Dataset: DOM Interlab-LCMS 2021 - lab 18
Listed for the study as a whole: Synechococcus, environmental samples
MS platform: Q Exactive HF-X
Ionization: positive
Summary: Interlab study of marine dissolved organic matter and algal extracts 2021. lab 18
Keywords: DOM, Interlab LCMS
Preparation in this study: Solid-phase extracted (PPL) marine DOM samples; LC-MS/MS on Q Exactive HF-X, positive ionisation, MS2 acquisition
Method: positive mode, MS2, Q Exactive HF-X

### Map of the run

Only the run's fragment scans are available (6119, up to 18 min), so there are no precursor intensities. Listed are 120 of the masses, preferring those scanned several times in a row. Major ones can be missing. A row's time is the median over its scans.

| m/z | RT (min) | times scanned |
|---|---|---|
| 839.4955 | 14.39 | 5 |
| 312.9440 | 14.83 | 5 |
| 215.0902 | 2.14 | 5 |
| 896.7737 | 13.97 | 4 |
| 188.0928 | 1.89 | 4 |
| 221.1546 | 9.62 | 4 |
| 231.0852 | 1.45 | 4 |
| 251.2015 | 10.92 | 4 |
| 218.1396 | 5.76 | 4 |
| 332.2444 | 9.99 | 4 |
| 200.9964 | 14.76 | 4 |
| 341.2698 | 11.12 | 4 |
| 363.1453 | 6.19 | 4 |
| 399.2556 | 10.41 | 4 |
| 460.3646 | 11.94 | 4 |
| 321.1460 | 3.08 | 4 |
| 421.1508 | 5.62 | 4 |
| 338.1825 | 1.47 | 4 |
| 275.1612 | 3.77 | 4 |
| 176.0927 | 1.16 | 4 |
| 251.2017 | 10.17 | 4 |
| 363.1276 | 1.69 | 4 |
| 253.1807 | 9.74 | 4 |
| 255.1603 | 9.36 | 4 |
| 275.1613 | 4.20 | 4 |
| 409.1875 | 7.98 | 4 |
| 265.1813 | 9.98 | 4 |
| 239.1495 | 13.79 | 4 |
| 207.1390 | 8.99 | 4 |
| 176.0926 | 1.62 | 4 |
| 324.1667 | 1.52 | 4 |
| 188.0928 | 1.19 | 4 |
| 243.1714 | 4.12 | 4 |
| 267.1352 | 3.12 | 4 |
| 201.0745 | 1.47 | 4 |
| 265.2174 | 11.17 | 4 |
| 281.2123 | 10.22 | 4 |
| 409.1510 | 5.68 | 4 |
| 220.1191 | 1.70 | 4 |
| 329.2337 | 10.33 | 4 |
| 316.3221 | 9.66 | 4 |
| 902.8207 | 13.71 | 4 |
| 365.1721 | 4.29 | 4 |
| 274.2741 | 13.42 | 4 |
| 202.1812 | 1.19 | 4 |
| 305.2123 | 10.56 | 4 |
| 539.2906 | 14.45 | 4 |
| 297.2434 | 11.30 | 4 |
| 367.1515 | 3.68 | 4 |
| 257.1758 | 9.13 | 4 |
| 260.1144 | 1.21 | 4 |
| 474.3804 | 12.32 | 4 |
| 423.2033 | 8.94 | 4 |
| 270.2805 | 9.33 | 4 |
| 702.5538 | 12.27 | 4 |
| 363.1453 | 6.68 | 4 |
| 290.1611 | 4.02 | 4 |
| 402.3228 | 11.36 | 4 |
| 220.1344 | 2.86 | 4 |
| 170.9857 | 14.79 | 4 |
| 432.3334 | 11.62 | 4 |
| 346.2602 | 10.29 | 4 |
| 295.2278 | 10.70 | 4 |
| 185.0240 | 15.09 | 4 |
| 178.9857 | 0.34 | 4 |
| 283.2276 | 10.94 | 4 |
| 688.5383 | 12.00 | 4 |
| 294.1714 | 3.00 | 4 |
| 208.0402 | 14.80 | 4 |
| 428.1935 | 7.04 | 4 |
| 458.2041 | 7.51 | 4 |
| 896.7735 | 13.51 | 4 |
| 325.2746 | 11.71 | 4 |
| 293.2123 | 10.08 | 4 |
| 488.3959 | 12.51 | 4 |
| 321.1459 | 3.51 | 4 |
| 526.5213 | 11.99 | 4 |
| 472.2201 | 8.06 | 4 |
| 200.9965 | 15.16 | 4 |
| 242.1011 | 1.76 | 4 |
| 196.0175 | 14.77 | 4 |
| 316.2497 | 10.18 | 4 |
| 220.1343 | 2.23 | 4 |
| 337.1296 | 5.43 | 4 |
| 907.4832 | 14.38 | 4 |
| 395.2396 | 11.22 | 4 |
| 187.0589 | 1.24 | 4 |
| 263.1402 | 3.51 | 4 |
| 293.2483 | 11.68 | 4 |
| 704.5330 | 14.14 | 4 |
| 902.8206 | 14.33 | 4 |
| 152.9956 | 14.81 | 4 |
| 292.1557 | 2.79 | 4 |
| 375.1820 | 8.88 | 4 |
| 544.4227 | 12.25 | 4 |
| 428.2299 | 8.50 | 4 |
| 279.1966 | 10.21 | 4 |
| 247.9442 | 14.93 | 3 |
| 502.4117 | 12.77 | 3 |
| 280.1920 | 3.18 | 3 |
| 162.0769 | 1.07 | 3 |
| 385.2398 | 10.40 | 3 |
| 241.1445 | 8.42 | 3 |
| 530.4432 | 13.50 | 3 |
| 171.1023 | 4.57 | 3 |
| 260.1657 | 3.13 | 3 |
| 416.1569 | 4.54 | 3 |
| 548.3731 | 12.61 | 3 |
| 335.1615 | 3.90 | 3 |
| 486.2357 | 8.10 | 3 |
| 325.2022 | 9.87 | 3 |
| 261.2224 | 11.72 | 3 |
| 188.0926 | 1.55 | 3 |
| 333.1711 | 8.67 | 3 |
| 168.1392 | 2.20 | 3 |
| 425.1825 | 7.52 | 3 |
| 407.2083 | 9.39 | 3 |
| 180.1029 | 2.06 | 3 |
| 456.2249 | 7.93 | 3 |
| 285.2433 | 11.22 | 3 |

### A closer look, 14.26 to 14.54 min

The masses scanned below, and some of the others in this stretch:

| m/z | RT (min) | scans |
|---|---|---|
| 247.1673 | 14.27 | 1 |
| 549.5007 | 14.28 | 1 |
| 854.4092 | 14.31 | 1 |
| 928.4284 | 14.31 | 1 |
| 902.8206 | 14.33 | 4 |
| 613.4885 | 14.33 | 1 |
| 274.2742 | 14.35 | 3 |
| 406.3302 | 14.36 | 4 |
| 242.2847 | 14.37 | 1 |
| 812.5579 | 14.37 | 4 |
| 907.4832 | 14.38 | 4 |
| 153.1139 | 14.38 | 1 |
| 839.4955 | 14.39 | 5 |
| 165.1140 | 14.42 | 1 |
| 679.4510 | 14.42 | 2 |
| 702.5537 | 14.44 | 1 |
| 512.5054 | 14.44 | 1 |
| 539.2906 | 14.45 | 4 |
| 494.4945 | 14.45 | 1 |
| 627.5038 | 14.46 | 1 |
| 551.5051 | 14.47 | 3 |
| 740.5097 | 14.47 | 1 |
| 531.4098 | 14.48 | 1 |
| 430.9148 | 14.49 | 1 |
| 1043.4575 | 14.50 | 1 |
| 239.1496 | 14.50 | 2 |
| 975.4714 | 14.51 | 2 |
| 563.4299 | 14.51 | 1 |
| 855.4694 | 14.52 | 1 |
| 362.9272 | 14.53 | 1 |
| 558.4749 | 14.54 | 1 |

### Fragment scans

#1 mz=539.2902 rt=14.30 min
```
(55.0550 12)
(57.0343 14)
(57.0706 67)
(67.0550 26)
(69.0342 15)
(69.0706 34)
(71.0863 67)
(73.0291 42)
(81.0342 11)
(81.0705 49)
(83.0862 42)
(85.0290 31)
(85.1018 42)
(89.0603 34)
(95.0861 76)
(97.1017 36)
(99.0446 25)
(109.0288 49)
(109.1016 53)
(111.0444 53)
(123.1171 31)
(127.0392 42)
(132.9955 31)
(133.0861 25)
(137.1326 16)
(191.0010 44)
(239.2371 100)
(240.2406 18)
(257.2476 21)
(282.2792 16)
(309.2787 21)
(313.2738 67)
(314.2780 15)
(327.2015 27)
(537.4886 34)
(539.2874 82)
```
Tentative composition C25H47O10S+. Confidence 0.51.
Peak formulas, by exact mass: 55.0550 C4H7+ | 57.0343 C3H5O+ | 57.0706 C4H9+ | 67.0550 C5H7+ | 69.0342 C4H5O+ | 69.0706 C5H9+ | 71.0863 C5H11+ | 73.0291 C3H5O2+ | 81.0342 C5H5O+ | 81.0705 C6H9+ | 83.0862 C6H11+ | 85.0290 C4H5O2+ | 85.1018 C6H13+ | 89.0603 C4H9O2+ | 95.0861 C7H11+ | 97.1017 C7H13+ | 99.0446 C5H7O2+ | 109.0288 C6H5O2+ | 109.1016 C8H13+ | 111.0444 C6H7O2+ | 123.1171 C9H15+ | 127.0392 C6H7O3+ | 132.9955 C4H5O3S+ | 133.0861 C6H13O3+ | 137.1326 C10H17+ | 191.0010 C6H7O5S+ | 239.2371 C16H31O+ | 257.2476 C16H33O2+ | 309.2787 C20H37O2+ | 313.2738 C19H37O3+ | 539.2874 C25H47O10S+ precursor

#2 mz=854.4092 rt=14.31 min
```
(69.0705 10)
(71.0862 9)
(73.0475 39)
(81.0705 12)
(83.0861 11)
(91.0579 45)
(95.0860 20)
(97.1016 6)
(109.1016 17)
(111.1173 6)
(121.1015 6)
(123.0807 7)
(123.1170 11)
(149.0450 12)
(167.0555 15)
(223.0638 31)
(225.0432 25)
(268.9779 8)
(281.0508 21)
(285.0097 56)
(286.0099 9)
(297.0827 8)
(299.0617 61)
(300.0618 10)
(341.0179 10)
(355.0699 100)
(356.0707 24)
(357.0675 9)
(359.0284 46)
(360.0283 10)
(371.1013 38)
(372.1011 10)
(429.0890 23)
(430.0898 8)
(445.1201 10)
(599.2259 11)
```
Low-mass fragments fit 123.1170 C9H15+, 121.1015 C9H13+, 111.1173 C8H15+, 109.1016 C8H13+, 97.1016 C7H13+, 95.0860 C7H11+, 83.0861 C6H11+, 81.0705 C6H9+, 71.0862 C5H11+, 69.0705 C5H9+.

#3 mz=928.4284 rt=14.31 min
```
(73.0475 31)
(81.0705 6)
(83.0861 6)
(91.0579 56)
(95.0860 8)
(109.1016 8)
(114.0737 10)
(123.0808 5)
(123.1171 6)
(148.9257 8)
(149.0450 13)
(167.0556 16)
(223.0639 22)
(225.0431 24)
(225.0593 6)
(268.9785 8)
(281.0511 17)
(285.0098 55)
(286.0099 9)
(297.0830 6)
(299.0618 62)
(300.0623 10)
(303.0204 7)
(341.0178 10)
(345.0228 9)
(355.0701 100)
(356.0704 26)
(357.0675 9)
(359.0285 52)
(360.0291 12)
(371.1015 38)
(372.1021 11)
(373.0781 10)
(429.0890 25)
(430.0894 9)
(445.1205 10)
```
Low-mass fragments fit 123.1171 C9H15+, 109.1016 C8H13+, 95.0860 C7H11+, 83.0861 C6H11+, 81.0705 C6H9+.

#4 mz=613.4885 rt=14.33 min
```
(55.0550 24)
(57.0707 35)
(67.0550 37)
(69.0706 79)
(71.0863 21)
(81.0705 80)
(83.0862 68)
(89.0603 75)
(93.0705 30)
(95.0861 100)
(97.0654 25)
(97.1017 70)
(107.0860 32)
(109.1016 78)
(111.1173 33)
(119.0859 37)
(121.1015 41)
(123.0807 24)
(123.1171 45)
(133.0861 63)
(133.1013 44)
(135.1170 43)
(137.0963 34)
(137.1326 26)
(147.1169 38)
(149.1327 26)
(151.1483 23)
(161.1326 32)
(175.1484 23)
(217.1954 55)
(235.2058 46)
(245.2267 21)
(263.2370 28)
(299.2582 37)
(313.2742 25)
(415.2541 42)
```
Low-mass fragments fit 161.1326 C12H17+, 151.1483 C11H19+, 149.1327 C11H17+, 147.1169 C11H15+, 137.1326 C10H17+, 135.1170 C10H15+, 133.1013 C10H13+, 123.1171 C9H15+, 121.1015 C9H13+, 119.0859 C9H11+, 111.1173 C8H15+, 109.1016 C8H13+, 107.0860 C8H11+, 97.1017 C7H13+, 97.0654 C6H9O+, 95.0861 C7H11+, 93.0705 C7H9+, 89.0603 C4H9O2+, 83.0862 C6H11+, 81.0705 C6H9+, 71.0863 C5H11+, 69.0706 C5H9+, 67.0550 C5H7+, 57.0707 C4H9+, 55.0550 C4H7+. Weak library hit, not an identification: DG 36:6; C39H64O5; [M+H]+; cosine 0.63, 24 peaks.

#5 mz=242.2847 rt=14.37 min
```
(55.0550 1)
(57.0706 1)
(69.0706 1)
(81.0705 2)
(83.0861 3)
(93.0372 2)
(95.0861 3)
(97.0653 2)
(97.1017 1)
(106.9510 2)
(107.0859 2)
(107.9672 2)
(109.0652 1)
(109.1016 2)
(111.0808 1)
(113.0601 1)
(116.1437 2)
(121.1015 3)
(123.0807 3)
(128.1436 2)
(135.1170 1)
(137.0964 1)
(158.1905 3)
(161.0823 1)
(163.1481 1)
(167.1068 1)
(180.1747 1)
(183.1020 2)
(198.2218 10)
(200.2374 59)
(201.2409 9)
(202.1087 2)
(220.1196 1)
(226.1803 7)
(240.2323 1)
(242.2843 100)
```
Ion formula C16H36N+; adduct and structure open. Confidence 0.97.
Peak formulas, by exact mass: 83.0861 C6H11+ | 158.1905 C10H24N+ loss of C6H12 | 198.2218 C13H28N+ loss of C3H8 | 200.2374 C13H30N+ loss of C3H6 | 242.2843 C16H36N+ precursor

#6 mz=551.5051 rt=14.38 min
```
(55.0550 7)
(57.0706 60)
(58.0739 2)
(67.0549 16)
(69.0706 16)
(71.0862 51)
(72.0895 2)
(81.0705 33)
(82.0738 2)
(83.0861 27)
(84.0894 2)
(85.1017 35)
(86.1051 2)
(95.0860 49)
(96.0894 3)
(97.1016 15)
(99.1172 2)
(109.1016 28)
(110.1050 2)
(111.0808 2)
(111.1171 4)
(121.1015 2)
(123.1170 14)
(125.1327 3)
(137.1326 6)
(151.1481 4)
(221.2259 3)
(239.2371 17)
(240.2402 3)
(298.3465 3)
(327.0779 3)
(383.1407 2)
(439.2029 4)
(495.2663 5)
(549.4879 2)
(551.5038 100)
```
Ion formula C35H67O4+; adduct and structure open. Confidence 1.00. Likely class: Glycerolipids.
Peak formulas, by exact mass: 55.0550 C4H7+ | 57.0706 C4H9+ | 67.0549 C5H7+ | 69.0706 C5H9+ | 71.0862 C5H11+ | 81.0705 C6H9+ | 83.0861 C6H11+ | 85.1017 C6H13+ | 95.0860 C7H11+ | 97.1016 C7H13+ | 109.1016 C8H13+ | 111.1171 C8H15+ | 123.1170 C9H15+ | 125.1327 C9H17+ | 137.1326 C10H17+ | 151.1481 C11H19+ | 221.2259 C16H29+ | 239.2371 C16H31O+ | 551.5038 C35H67O4+ precursor

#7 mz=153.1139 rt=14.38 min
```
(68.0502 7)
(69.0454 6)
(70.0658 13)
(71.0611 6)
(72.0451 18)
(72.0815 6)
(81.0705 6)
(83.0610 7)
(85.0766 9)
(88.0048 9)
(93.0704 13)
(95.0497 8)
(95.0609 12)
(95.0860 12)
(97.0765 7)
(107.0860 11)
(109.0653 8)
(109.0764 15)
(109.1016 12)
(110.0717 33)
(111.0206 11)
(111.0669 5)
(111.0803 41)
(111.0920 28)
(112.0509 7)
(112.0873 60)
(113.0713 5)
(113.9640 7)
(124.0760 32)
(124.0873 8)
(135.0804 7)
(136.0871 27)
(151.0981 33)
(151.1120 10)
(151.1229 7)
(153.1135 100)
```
Ion formula C7H13N4+; adduct and structure open. Confidence 0.99.
Peak formulas, by exact mass: 68.0502 C4H6N+ loss of C3H7N3 | 69.0454 C3H5N2+ loss of C4H8N2 | 70.0658 C4H8N+ loss of C3H5N3 | 71.0611 C3H7N2+ loss of C4H6N2 | 72.0815 C4H10N+ loss of C3H3N3 | 83.0610 C4H7N2+ loss of C3H6N2 | 85.0766 C4H9N2+ loss of C3H4N2 | 95.0609 C5H7N2+ loss of C2H6N2 | 97.0765 C5H9N2+ loss of C2H4N2 | 109.0764 C6H9N2+ loss of CH4N2 | 110.0717 C5H8N3+ loss of C2H5N | 111.0669 C4H7N4+ loss of C3H6 | 111.0920 C6H11N2+ loss of CH2N2 | 112.0873 C5H10N3+ loss of C2H3N | 124.0873 C6H10N3+ loss of CH3N | 135.0804 C7H9N3+• | 136.0871 C7H10N3+ loss of NH3 | 153.1135 C7H13N4+ precursor

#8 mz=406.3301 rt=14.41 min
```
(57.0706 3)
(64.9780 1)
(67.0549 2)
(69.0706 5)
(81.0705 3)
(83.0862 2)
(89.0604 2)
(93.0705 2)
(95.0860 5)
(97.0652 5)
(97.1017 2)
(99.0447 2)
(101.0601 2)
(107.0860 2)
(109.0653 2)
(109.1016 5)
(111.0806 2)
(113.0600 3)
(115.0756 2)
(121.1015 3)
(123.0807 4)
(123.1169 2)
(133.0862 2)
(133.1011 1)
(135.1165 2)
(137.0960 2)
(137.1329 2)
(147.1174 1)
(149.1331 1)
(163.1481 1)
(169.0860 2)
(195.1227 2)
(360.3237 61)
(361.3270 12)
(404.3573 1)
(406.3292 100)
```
Ion formula C23H45NNaO3+; adduct and structure open. Another ion of the same compound would help confirm this. Confidence 0.96.
Peak formulas, by exact mass: 57.0706 C4H9+ | 69.0706 C5H9+ | 81.0705 C6H9+ | 95.0860 C7H11+ | 97.0652 C6H9O+ | 109.1016 C8H13+ | 113.0600 C6H9O2+ | 121.1015 C9H13+ | 123.0807 C8H11O+ | 360.3237 C22H43NNaO+ loss of CH2O2 | 406.3292 C23H45NNaO3+ precursor

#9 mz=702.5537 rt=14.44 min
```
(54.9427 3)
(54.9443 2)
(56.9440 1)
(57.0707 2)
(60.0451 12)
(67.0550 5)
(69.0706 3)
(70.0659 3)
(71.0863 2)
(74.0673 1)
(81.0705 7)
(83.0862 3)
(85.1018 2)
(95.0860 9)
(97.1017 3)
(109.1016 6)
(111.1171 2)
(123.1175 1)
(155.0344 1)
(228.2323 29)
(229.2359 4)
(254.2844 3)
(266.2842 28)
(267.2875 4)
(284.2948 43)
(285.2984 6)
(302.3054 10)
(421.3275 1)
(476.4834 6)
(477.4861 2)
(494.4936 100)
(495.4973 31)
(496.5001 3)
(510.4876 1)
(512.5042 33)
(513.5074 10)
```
Ion C39H76NO9+, likely [M+H]+ of C39H75NO9; structure open. Confidence 0.84.
Peak formulas, by exact mass: 60.0451 C2H6NO+ | 67.0550 C5H7+ | 81.0705 C6H9+ | 95.0860 C7H11+ | 109.1016 C8H13+ | 228.2323 C14H30NO+ | 266.2842 C18H36N+ | 284.2948 C18H38NO+ | 302.3054 C18H40NO2+ | 476.4834 C32H62NO+ | 494.4936 C32H64NO2+ | 512.5042 C32H66NO3+

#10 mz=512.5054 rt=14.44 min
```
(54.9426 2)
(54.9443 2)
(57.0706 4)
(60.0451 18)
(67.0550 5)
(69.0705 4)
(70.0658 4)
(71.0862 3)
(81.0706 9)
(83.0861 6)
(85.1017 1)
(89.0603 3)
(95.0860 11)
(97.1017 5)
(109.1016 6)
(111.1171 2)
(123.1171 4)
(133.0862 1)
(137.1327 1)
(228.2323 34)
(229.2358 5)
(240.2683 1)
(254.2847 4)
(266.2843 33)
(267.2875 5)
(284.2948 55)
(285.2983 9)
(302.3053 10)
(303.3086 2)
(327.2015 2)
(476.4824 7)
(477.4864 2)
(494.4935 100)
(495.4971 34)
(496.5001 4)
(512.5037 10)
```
Level 3: C32H65NO3 | [M+H]+ | Cer 32:0;O2 or isomer.
Peak formulas, by exact mass: 95.0860 C7H11+ | 97.1017 C7H13+ | 109.1016 C8H13+ | 111.1171 C8H15+ | 123.1171 C9H15+ | 228.2323 C14H30NO+ | 254.2847 C17H36N+ | 266.2843 C18H36N+ | 284.2948 C18H38NO+ | 302.3053 C18H40NO2+ | 476.4824 C32H62NO+ loss of 2 H2O | 494.4935 C32H64NO2+ loss of H2O | 512.5037 C32H66NO3+ precursor

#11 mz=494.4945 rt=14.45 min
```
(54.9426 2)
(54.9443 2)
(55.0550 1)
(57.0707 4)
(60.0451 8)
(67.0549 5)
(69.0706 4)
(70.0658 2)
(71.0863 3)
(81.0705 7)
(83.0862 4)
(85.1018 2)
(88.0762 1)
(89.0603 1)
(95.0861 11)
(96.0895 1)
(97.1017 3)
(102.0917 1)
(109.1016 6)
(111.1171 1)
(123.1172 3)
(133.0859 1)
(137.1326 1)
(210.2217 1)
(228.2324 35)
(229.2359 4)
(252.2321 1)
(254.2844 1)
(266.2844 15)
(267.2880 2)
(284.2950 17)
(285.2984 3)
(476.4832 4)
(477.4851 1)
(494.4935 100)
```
Appears at about the same time as scan 10, and together they fit one molecule, C32H65NO3, as [M+H]+ there and [M+H-H2O]+ here. So this ion is probably C32H64NO2+.
Peak formulas, by exact mass: 57.0707 C4H9+ | 60.0451 C2H6NO+ | 67.0549 C5H7+ | 69.0706 C5H9+ | 70.0658 C4H8N+ | 71.0863 C5H11+ | 81.0705 C6H9+ | 83.0862 C6H11+ | 85.1018 C6H13+ | 95.0861 C7H11+ | 97.1017 C7H13+ | 109.1016 C8H13+ | 123.1172 C9H15+ | 228.2324 C14H30NO+ | 266.2844 C18H36N+ | 284.2950 C18H38NO+ | 476.4832 C32H62NO+ loss of H2O | 494.4935 C32H64NO2+ precursor

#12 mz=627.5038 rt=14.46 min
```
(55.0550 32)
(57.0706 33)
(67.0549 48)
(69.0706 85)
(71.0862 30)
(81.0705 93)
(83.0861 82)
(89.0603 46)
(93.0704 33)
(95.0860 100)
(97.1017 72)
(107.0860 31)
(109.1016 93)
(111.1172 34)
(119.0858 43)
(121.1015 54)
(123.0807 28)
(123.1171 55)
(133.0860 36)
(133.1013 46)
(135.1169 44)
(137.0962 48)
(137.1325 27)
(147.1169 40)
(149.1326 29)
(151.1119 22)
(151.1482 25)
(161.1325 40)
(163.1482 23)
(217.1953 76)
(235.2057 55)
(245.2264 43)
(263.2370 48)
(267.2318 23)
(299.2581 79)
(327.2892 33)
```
Low-mass fragments fit 163.1482 C12H19+, 161.1325 C12H17+, 151.1482 C11H19+, 149.1326 C11H17+, 147.1169 C11H15+, 137.1325 C10H17+, 135.1169 C10H15+, 133.1013 C10H13+, 123.1171 C9H15+, 121.1015 C9H13+, 119.0858 C9H11+, 111.1172 C8H15+, 109.1016 C8H13+, 107.0860 C8H11+, 97.1017 C7H13+, 95.0860 C7H11+, 93.0704 C7H9+, 89.0603 C4H9O2+, 83.0861 C6H11+, 81.0705 C6H9+, 71.0862 C5H11+, 69.0706 C5H9+, 67.0549 C5H7+, 57.0706 C4H9+, 55.0550 C4H7+. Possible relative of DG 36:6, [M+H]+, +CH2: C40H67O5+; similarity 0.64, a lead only.

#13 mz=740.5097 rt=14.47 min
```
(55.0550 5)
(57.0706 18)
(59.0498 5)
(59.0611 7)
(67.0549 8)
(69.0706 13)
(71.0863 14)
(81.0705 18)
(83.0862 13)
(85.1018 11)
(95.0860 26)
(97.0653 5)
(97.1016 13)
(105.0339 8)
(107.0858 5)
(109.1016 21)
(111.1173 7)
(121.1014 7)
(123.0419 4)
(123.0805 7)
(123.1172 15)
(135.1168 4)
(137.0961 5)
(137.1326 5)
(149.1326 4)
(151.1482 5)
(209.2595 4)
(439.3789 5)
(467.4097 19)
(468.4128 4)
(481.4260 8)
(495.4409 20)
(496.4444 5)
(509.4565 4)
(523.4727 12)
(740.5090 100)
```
Comes out with scan 9, and together they fit one molecule, C39H75NO9, as [M+H]+ there and [M+K]+ here. That would make the ion C39H75KNO9+.
Peak formulas, by exact mass: 55.0550 C4H7+ | 57.0706 C4H9+ | 59.0498 C3H7O+ | 67.0549 C5H7+ | 69.0706 C5H9+ | 71.0863 C5H11+ | 81.0705 C6H9+ | 83.0862 C6H11+ | 85.1018 C6H13+ | 95.0860 C7H11+ | 97.0653 C6H9O+ | 97.1016 C7H13+ | 105.0339 C7H5O+ | 107.0858 C8H11+ | 109.1016 C8H13+ | 111.1173 C8H15+ | 121.1014 C9H13+ | 123.0805 C8H11O+ | 123.1172 C9H15+ | 135.1168 C10H15+ | 137.0961 C9H13O+ | 137.1326 C10H17+ | 149.1326 C11H17+ | 151.1482 C11H19+ | 439.3789 C27H51O4+ | 467.4097 C29H55O4+ | 481.4260 C30H57O4+ | 495.4409 C31H59O4+ | 509.4565 C32H61O4+ | 523.4727 C33H63O4+ | 740.5090 C39H75KNO9+ precursor

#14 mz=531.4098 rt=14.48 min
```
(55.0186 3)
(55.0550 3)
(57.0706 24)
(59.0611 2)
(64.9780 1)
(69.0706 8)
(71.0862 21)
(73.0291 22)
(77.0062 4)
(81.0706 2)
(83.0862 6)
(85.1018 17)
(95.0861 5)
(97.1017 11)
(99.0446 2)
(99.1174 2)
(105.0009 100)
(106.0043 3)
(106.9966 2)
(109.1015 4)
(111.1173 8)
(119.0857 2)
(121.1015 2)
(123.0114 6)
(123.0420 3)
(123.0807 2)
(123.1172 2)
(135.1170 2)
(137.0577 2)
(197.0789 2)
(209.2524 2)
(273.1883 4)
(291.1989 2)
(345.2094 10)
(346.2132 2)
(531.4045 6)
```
Level 3: C30H58O5S | [M+H]+ | CCCCCCCCCCCCOC(=O)CCSCCC(=O)OCCCCCCC(O)CCCCC or isomer Chain isomers are possible.
Peak formulas, by exact mass: 71.0862 C5H11+ | 73.0291 C3H5O2+ | 77.0062 C2H5OS+ | 83.0862 C6H11+ | 85.1018 C6H13+ | 97.1017 C7H13+ | 99.1174 C7H15+ | 105.0009 C3H5O2S+ | 111.1173 C8H15+ | 119.0857 C9H11+ | 121.1015 C9H13+ | 123.0114 C3H7O3S+ | 273.1883 C15H29O2S+ | 291.1989 C15H31O3S+ | 345.2094 C18H33O4S+ | 531.4045 C30H59O5S+ precursor

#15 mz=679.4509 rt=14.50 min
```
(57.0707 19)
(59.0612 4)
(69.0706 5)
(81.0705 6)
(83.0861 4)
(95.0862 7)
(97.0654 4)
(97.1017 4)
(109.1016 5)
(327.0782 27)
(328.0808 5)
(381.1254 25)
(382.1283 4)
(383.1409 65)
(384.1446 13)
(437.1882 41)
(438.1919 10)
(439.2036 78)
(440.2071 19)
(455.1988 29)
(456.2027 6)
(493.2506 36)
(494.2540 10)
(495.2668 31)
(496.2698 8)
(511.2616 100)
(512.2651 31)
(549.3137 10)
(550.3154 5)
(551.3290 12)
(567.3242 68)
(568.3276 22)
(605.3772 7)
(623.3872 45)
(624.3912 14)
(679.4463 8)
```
Neutral losses: C4H8 to 623.3872. Low-mass fragments fit 95.0862 C7H11+, 81.0705 C6H9+, 57.0707 C4H9+.

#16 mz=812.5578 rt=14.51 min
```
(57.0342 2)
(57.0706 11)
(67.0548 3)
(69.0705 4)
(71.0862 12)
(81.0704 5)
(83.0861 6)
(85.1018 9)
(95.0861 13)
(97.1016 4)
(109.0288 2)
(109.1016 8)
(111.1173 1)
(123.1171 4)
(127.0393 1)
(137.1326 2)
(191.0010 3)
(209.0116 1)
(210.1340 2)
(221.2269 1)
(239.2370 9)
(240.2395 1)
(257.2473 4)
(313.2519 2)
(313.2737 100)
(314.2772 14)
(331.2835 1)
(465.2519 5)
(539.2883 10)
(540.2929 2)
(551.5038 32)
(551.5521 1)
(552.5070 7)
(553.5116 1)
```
Level 3: SQDG 16:0_16:0 | C41H78O12S | [M+NH4]+. Branching and the place of the chain on the backbone are not determined.
Peak formulas, by exact mass: 57.0706 C4H9+ | 71.0862 C5H11+ | 81.0704 C6H9+ | 83.0861 C6H11+ | 85.1018 C6H13+ | 95.0861 C7H11+ | 97.1016 C7H13+ | 109.1016 C8H13+ | 239.2370 C16H31O+ | 313.2737 C19H37O3+ | 465.2519 C22H41O8S+ | 539.2883 C25H47O10S+ | 551.5038 C35H67O4+

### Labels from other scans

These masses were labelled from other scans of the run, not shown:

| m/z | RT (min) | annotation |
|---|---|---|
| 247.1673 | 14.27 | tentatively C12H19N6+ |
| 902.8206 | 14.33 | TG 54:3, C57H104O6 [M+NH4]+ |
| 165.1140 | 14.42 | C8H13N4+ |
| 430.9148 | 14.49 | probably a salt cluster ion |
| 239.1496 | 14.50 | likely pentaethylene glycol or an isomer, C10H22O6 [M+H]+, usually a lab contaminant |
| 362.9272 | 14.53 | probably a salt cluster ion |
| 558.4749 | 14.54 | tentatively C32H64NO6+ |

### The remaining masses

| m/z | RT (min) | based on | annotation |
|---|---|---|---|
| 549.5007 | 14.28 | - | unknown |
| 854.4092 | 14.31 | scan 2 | unknown |
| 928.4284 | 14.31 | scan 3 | unknown |
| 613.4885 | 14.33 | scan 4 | unknown |
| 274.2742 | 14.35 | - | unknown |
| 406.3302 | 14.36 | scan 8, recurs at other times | probably C23H45NNaO3+ (perhaps background, or a peak's tail) |
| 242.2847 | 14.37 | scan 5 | C16H36N+ |
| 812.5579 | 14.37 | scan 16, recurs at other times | SQDG 16:0_16:0, C41H78O12S [M+NH4]+ (perhaps background, or a peak's tail) |
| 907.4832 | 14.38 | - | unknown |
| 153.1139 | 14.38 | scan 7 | C7H13N4+ |
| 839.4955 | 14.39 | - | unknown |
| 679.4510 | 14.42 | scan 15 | unknown |
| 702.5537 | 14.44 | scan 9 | probably C39H75NO9 [M+H]+ |
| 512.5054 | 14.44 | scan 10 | tentatively Cer 32:0;O2 or an isomer, C32H65NO3 [M+H]+ |
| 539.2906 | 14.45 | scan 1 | tentatively C25H47O10S+ |
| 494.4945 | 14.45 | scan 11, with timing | probably [M+H-H2O]+ of the molecule that gives 512.5054 (tentatively Cer 32:0;O2 or an isomer) |
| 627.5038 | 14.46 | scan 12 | unknown |
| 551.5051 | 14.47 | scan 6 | C35H67O4+ |
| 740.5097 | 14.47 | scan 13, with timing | probably [M+K]+ of the molecule that gives 702.5537 (C39H75NO9) |
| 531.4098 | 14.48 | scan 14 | tentatively CCCCCCCCCCCCOC(=O)CCSCCC(=O)OCCCCCCC(O)CCCCC or an isomer, C30H58O5S [M+H]+, usually a lab contaminant |
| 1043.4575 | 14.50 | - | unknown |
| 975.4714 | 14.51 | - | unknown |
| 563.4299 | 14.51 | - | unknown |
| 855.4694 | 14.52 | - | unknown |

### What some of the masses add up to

- At 14.44 min, 2 masses probably come from one molecule, C39H75NO9: 702.5537 [M+H]+ and 740.5097 [M+K]+.
- At 14.44 min, 2 masses probably come from one molecule, tentatively Cer 32:0;O2 or an isomer (C32H65NO3): 512.5054 [M+H]+ and 494.4945 [M+H-H2O]+.